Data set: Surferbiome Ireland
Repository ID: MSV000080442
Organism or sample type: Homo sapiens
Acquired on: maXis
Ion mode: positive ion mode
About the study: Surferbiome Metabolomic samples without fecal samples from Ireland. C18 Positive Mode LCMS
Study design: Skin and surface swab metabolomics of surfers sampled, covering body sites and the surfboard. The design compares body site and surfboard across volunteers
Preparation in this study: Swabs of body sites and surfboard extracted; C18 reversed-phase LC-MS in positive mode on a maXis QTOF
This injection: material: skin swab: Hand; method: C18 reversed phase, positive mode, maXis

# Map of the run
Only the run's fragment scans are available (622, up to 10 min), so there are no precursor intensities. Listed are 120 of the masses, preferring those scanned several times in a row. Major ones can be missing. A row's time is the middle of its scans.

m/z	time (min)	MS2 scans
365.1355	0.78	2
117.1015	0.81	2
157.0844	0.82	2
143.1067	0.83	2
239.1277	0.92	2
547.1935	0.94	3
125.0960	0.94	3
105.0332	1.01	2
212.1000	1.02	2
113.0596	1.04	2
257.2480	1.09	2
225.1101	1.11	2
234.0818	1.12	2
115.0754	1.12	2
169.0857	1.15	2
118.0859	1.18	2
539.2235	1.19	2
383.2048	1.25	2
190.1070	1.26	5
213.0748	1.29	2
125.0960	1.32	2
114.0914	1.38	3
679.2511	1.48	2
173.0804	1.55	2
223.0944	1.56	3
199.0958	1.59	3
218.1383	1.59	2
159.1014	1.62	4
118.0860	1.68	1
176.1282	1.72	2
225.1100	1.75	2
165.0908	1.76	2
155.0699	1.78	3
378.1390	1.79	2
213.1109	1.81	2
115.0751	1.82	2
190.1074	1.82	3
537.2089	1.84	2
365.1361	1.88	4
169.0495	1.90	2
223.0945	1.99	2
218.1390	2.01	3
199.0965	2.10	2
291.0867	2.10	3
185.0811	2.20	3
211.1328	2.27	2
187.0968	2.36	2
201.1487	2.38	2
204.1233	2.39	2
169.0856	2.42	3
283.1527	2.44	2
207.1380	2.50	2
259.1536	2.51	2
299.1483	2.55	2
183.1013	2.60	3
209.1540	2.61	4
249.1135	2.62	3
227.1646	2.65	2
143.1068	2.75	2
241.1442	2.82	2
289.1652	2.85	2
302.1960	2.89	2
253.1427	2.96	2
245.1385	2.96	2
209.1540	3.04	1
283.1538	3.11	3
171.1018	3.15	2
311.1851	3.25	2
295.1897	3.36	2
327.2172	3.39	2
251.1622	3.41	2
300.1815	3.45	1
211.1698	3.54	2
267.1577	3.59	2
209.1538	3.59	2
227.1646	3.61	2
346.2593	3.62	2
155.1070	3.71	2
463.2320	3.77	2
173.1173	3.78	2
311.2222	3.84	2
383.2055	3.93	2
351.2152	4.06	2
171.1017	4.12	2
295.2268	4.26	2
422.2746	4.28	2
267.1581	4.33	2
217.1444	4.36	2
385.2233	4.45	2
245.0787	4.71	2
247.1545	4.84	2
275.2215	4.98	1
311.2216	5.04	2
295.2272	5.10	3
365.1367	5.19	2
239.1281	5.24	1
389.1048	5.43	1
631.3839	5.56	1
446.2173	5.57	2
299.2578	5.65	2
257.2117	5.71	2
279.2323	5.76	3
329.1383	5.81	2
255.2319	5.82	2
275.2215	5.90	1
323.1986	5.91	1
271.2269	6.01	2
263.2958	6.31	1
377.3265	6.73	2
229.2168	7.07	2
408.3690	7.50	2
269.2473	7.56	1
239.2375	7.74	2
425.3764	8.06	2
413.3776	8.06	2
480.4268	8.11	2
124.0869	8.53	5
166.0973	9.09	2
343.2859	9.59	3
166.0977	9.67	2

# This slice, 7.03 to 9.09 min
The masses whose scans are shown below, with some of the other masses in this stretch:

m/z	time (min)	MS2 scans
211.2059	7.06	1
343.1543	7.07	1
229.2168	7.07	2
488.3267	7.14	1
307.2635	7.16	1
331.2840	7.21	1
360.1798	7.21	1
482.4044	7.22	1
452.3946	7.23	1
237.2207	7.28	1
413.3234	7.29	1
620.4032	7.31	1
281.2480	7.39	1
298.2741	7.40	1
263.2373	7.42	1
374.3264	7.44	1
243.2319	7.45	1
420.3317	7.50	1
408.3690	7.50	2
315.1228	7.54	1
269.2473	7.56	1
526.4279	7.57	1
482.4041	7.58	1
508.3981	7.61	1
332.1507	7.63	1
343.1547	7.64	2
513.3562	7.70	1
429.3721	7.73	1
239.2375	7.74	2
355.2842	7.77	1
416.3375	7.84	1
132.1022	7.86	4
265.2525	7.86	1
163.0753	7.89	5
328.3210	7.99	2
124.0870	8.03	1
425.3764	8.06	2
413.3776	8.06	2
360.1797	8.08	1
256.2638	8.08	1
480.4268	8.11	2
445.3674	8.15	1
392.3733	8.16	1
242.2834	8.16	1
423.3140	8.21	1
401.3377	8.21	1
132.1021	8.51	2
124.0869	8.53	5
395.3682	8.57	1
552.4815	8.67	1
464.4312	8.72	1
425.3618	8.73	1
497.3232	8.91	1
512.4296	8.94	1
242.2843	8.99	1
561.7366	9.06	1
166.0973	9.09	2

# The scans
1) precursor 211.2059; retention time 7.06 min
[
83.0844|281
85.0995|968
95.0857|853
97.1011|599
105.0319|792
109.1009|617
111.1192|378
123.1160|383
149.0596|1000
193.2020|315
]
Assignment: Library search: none. No formula scored well. Low-mass fragments fit 123.1160 C9H15+, 109.1009 C8H13+, 97.1011 C7H13+, 95.0857 C7H11+.

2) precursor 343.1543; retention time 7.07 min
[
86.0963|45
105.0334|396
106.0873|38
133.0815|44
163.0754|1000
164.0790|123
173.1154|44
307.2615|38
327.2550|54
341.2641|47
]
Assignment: [M+H]+ of C20H22O5; best candidate, uncertain: Di(propylene glycol) dibenzoate, CC(COCC(C)OC(=O)c1ccccc1)OC(=O)c1ccccc1. A better scan would help confirm this. Confidence 0.50.
Peaks:
- 105.0334 = C7H5O+
- 163.0754 = C10H11O2+
Ranked candidates for C20H22O5 [M+H]+:
- Di(propylene glycol) dibenzoate, CC(COCC(C)OC(=O)c1ccccc1)OC(=O)c1ccccc1 0.50
- 2-(2-benzoyloxypropoxy)propyl benzoate, CC(COC(=O)c1ccccc1)OCC(C)OC(=O)c1ccccc1 0.07
- 3-(3-benzoyloxypropoxy)propyl benzoate, O=C(OCCCOCCCOC(=O)c1ccccc1)c1ccccc1 0.05
- something else 0.38

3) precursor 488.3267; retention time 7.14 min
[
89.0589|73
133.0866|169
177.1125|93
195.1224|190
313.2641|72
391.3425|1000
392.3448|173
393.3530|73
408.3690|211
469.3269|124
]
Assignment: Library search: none. No formula scored well. Losses from the precursor: SO3 to 408.3690. Low-mass fragments fit 133.0866 C6H13O3+, 89.0589 C4H9O2+. Possible markers: 133.0866 (polyethylene glycol unit).

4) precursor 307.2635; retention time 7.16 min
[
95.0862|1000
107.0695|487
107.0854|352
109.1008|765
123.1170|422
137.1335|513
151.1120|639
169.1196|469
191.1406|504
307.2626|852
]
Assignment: Ion formula C20H35O2+; adduct and structure open.

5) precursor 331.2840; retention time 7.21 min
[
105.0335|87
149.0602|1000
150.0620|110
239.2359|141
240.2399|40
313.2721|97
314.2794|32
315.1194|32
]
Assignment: Ion formula C19H39O4+; adduct and structure open.

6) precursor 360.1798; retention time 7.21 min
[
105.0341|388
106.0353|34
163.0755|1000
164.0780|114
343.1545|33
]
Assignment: [M+NH4]+ of C20H22O5; best candidate, uncertain: Di(propylene glycol) dibenzoate, CC(COCC(C)OC(=O)c1ccccc1)OC(=O)c1ccccc1. Confidence 0.60. Likely class: Benzene and substituted derivatives.
Peaks:
- 105.0341 = C7H5O+
- 163.0755 = C10H11O2+
Ranked candidates for C20H22O5 [M+NH4]+:
- Di(propylene glycol) dibenzoate, CC(COCC(C)OC(=O)c1ccccc1)OC(=O)c1ccccc1 0.60
- 2-(2-benzoyloxypropoxy)propyl benzoate, CC(COC(=O)c1ccccc1)OCC(C)OC(=O)c1ccccc1 0.14
- 2-(1-benzoyloxypropan-2-yloxy)propyl benzoate, CC(COC(=O)c1ccccc1)OC(C)COC(=O)c1ccccc1 0.06
- 3-(3-benzoyloxypropoxy)propyl benzoate, O=C(OCCCOCCCOC(=O)c1ccccc1)c1ccccc1 0.04
- something else 0.16

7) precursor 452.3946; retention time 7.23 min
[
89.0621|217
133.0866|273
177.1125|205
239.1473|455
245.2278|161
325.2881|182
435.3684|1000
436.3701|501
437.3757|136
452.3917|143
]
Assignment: Tentative composition C24H54NO6+.

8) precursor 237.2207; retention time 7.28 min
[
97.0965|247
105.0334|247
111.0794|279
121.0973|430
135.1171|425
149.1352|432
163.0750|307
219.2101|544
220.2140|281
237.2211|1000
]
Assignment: Tentative composition C16H29O+. Much of the strong signal is not assigned to this ion.

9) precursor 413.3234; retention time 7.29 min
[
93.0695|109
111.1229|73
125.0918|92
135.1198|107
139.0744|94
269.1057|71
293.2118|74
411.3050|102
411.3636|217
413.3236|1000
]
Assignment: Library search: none. No formula scored well. Low-mass fragments fit 93.0695 C7H9+.

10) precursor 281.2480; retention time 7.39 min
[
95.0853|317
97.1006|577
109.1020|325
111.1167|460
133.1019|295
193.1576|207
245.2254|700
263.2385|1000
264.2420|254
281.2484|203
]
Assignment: Likely formula C18H32O2 ([M+H]+, ion C18H33O2+). Confidence 0.82. Likely class: Fatty Acyls.
Peaks:
- 95.0853 = C7H11+
- 97.1006 = C7H13+
- 109.1020 = C8H13+
- 111.1167 = C8H15+
- 133.1019 = C10H13+
- 193.1576 = C13H21O+ (C5H12O lost)
- 245.2254 = C18H29+ (2 H2O lost)
- 263.2385 = C18H31O+ (H2O lost)
- 281.2484 = C18H33O2+ precursor

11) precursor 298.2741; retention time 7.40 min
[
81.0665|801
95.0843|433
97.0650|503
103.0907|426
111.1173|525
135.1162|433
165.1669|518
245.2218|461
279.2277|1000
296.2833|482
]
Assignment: Tentative composition C18H36NO2+. Much of the strong signal is not assigned to this ion.

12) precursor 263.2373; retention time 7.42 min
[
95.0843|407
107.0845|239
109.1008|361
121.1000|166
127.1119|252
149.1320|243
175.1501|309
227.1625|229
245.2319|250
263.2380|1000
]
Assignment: Elutes with scan 10, and the two masses fit one molecule, C18H32O2, as [M+H]+ there and [M+H-H2O]+ here. That would make the ion C18H31O+.

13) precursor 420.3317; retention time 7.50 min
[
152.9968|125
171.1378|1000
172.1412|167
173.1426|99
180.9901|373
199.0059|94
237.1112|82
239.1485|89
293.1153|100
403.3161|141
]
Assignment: [M+NH4]+ of C22H42O6; a weak lead is Triethylene glycol bis(2-ethylhexanoate), CCCCC(CC)C(=O)OCCOCCOCCOC(=O)C(CC)CCCC or something close to it. A better scan would help confirm this. Confidence 0.53.
Peaks:
- 171.1378 = C10H19O2+
- 239.1485 = C10H23O6+
Ranked candidates for C22H42O6 [M+NH4]+:
- Triethylene glycol bis(2-ethylhexanoate), CCCCC(CC)C(=O)OCCOCCOCCOC(=O)C(CC)CCCC 0.13
- Span 40, CCCCCCCCCCCCCCCC(=O)OCC(O)C1OCC(O)C1O 0.03
- something else 0.84

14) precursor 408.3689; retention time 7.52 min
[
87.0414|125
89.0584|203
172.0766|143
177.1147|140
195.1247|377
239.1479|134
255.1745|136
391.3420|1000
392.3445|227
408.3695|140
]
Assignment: Tentative composition C22H50NO5+. Much of the strong signal is not assigned to this ion.

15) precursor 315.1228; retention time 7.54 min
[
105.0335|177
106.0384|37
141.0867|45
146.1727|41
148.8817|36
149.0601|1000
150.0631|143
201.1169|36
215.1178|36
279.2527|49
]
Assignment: [M+H]+ of C18H18O5; a weak lead is Diethylene glycol dibenzoate, O=C(OCCOCCOC(=O)c1ccccc1)c1ccccc1 or something close to it. A better scan would help confirm this. Confidence 0.55.
Peaks:
- 105.0335 = C7H5O+
- 149.0601 = C9H9O2+
Ranked candidates for C18H18O5 [M+H]+:
- Diethylene glycol dibenzoate, O=C(OCCOCCOC(=O)c1ccccc1)c1ccccc1 0.39
- something else 0.61

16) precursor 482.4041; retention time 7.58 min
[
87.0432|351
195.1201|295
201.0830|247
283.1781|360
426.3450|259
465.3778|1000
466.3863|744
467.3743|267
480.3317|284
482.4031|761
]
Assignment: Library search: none. No formula scored well. Losses from the precursor: NH3 to 465.3778. Low-mass fragments fit 87.0432 C4H7O2+.

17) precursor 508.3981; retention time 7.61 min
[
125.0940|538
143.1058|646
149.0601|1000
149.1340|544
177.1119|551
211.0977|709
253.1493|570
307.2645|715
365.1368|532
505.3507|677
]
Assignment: Tentative composition C30H54NO5+. A better scan would help confirm this. Much of the strong signal is not assigned to this ion.

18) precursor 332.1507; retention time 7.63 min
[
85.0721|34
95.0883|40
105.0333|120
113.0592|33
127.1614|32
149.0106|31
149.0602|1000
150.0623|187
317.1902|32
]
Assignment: Tentative composition C18H22NO5+. A better scan would help confirm this. Confidence 0.90.
Peaks:
- 105.0333 = C7H5O+
- 149.0602 = C9H9O2+

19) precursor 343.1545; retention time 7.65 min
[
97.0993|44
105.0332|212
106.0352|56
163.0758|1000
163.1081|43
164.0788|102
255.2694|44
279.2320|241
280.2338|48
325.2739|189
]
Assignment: [M+H]+ of C20H22O5; best candidate, uncertain: Di(propylene glycol) dibenzoate, CC(COCC(C)OC(=O)c1ccccc1)OC(=O)c1ccccc1. Confidence 0.54.
Peaks:
- 105.0332 = C7H5O+
- 163.0758 = C10H11O2+
Ranked candidates for C20H22O5 [M+H]+:
- Di(propylene glycol) dibenzoate, CC(COCC(C)OC(=O)c1ccccc1)OC(=O)c1ccccc1 0.54
- 2-(2-benzoyloxypropoxy)propyl benzoate, CC(COC(=O)c1ccccc1)OCC(C)OC(=O)c1ccccc1 0.08
- 3-(3-benzoyloxypropoxy)propyl benzoate, O=C(OCCCOCCCOC(=O)c1ccccc1)c1ccccc1 0.07
- something else 0.31

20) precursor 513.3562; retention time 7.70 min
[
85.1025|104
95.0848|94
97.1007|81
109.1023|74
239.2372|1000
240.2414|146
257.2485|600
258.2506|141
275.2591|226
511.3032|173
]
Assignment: Tentative composition C32H49O5+. A better scan would help confirm this. Confidence 0.77.
Peaks:
- 95.0848 = C7H11+
- 97.1007 = C7H13+
- 239.2372 = C16H31O+
- 257.2485 = C16H33O2+
- 275.2591 = C16H35O3+

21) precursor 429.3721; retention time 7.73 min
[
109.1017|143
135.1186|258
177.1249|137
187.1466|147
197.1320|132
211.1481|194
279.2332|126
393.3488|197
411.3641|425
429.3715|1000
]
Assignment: Tentative composition C29H49O2+.

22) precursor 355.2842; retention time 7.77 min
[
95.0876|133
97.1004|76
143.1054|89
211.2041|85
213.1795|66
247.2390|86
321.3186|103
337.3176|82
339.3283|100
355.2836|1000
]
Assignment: Tentative composition C21H39O4+. A better scan would help confirm this.

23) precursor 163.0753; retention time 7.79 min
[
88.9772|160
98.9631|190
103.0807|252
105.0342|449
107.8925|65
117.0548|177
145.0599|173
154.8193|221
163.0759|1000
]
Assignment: Likely formula C10H10O2 ([M+H]+, ion C10H11O2+).

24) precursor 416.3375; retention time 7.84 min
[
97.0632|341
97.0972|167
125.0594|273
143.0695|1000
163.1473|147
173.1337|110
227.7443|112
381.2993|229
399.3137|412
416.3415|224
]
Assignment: Tentative composition C23H46NO5+. Confidence 0.81.
Peaks:
- 125.0594 = C7H9O2+
- 143.0695 = C7H11O3+
- 163.1473 = C12H19+
- 381.2993 = C23H41O4+ (H2O + NH3 lost)
- 416.3415 = C23H46NO5+ precursor

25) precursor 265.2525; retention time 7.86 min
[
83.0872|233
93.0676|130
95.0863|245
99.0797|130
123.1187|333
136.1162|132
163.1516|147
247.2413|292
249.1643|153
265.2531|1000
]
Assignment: Ion formula C18H33O+; adduct and structure open.

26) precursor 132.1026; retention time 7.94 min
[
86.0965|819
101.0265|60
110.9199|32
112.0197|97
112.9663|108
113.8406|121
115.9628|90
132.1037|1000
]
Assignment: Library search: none. Tentative formulas, best first: C6H14NO2+ 0.20. Losses from the precursor: CH2O2 to 86.0965. Low-mass fragments fit 86.0965 C5H12N+. Possible markers: 86.0965 (leucine or isoleucine immonium).

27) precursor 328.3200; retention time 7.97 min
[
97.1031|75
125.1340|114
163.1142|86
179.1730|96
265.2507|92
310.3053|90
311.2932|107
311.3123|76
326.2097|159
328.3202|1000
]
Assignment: Ion formula C20H42NO2+; adduct and structure open. A better scan would help confirm this.

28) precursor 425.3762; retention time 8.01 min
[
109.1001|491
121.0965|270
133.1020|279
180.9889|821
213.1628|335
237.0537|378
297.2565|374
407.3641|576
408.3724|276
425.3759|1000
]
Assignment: Ion formula C30H49O+; adduct and structure open. A better scan would help confirm this.

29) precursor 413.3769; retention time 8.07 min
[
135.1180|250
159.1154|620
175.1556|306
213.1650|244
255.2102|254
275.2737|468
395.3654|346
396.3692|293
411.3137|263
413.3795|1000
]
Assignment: Tentative composition C29H49O+. A better scan would help confirm this.

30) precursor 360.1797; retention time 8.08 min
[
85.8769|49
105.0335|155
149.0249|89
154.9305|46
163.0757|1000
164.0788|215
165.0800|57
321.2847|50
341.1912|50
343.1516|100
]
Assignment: Tentative composition C20H26NO5+. Confidence 0.57.
Peaks:
- 105.0335 = C7H5O+
- 163.0757 = C10H11O2+

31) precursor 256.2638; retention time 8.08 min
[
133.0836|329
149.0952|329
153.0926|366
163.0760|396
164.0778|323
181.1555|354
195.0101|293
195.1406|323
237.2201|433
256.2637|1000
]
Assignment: Tentative composition C16H34NO+. A better scan would help confirm this. Much of the strong signal is not assigned to this ion.

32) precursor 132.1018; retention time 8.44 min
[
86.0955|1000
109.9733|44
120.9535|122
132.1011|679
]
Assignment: Likely formula C6H13NO2 ([M+H]+, ion C6H14NO2+). Confidence 0.96. Likely class: Carboxylic acids and derivatives.
Peaks:
- 86.0955 = C5H12N+ (CH2O2 lost)
- 132.1011 = C6H14NO2+ precursor
Ranked candidates for C6H13NO2 [M+H]+:
- Isoleucine, CCC(C)C(N)C(=O)O 0.26
- Leucine, CC(C)CC(N)C(=O)O 0.05
- something else 0.69

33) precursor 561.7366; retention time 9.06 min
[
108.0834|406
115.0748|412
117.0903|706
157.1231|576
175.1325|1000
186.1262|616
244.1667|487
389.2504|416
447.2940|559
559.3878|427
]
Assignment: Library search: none. No formula scored well. Low-mass fragments fit 157.1231 C9H17O2+.

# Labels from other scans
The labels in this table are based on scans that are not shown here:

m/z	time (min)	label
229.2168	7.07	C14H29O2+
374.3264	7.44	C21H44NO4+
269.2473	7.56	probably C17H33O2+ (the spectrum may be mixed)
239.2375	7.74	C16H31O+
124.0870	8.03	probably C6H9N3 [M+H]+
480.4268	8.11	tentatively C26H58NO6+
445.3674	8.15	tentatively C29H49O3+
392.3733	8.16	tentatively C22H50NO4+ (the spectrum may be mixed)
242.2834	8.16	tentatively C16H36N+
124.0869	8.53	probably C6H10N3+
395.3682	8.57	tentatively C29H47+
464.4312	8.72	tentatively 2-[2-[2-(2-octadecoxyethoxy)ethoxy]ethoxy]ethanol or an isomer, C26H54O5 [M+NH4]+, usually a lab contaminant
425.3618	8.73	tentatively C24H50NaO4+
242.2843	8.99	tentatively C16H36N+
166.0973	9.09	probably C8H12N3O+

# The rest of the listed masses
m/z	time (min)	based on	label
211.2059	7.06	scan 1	no label
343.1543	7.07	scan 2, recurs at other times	tentatively Di(propylene glycol) dibenzoate, C20H22O5 [M+H]+, usually a lab contaminant (perhaps background, or a peak's tail)
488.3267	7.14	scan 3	no label
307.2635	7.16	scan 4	probably C20H35O2+
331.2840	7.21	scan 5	probably C19H39O4+
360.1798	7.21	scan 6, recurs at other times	tentatively Di(propylene glycol) dibenzoate, C20H22O5 [M+NH4]+, usually a lab contaminant (perhaps background, or a peak's tail)
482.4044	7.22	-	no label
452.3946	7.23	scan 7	tentatively C24H54NO6+
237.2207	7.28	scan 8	tentatively C16H29O+ (the spectrum may be mixed)
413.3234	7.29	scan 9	no label
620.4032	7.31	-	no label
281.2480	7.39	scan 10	probably C18H32O2 [M+H]+
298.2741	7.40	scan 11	tentatively C18H36NO2+ (the spectrum may be mixed)
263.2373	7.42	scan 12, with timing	probably [M+H-H2O]+ of the molecule that gives 281.2480 (C18H32O2)
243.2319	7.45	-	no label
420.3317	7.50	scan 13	tentatively Triethylene glycol bis(2-ethylhexanoate) or an isomer, C22H42O6 [M+NH4]+, usually a lab contaminant
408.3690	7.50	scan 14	tentatively C22H50NO5+ (the spectrum may be mixed)
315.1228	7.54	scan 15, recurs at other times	tentatively Diethylene glycol dibenzoate or an isomer, C18H18O5 [M+H]+, usually a lab contaminant (perhaps background, or a peak's tail)
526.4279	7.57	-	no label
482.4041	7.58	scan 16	no label
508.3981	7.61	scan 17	tentatively C30H54NO5+ (the spectrum may be mixed)
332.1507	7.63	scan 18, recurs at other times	tentatively C18H22NO5+ (perhaps background, or a peak's tail)
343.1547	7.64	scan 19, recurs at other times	tentatively Di(propylene glycol) dibenzoate, C20H22O5 [M+H]+, usually a lab contaminant (perhaps background, or a peak's tail)
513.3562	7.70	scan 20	tentatively C32H49O5+
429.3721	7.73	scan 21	tentatively C29H49O2+
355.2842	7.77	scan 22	tentatively C21H39O4+
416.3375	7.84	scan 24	tentatively C23H46NO5+
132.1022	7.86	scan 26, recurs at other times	no label (perhaps background, or a peak's tail)
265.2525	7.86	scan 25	probably C18H33O+
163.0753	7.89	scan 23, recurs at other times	probably C10H10O2 [M+H]+ (perhaps background, or a peak's tail)
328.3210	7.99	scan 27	probably C20H42NO2+
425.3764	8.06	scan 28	probably C30H49O+
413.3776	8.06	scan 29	tentatively C29H49O+
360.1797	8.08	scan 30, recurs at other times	tentatively C20H26NO5+ (perhaps background, or a peak's tail)
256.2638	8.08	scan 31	tentatively C16H34NO+ (the spectrum may be mixed)
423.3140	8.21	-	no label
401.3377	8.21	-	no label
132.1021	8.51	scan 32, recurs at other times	probably C6H13NO2 [M+H]+ (perhaps background, or a peak's tail)
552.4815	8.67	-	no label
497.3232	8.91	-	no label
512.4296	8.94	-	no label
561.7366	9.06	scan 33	no label

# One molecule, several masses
- At 7.39 min, 2 masses probably come from one molecule, C18H32O2: 281.2480 [M+H]+ and 263.2373 [M+H-H2O]+.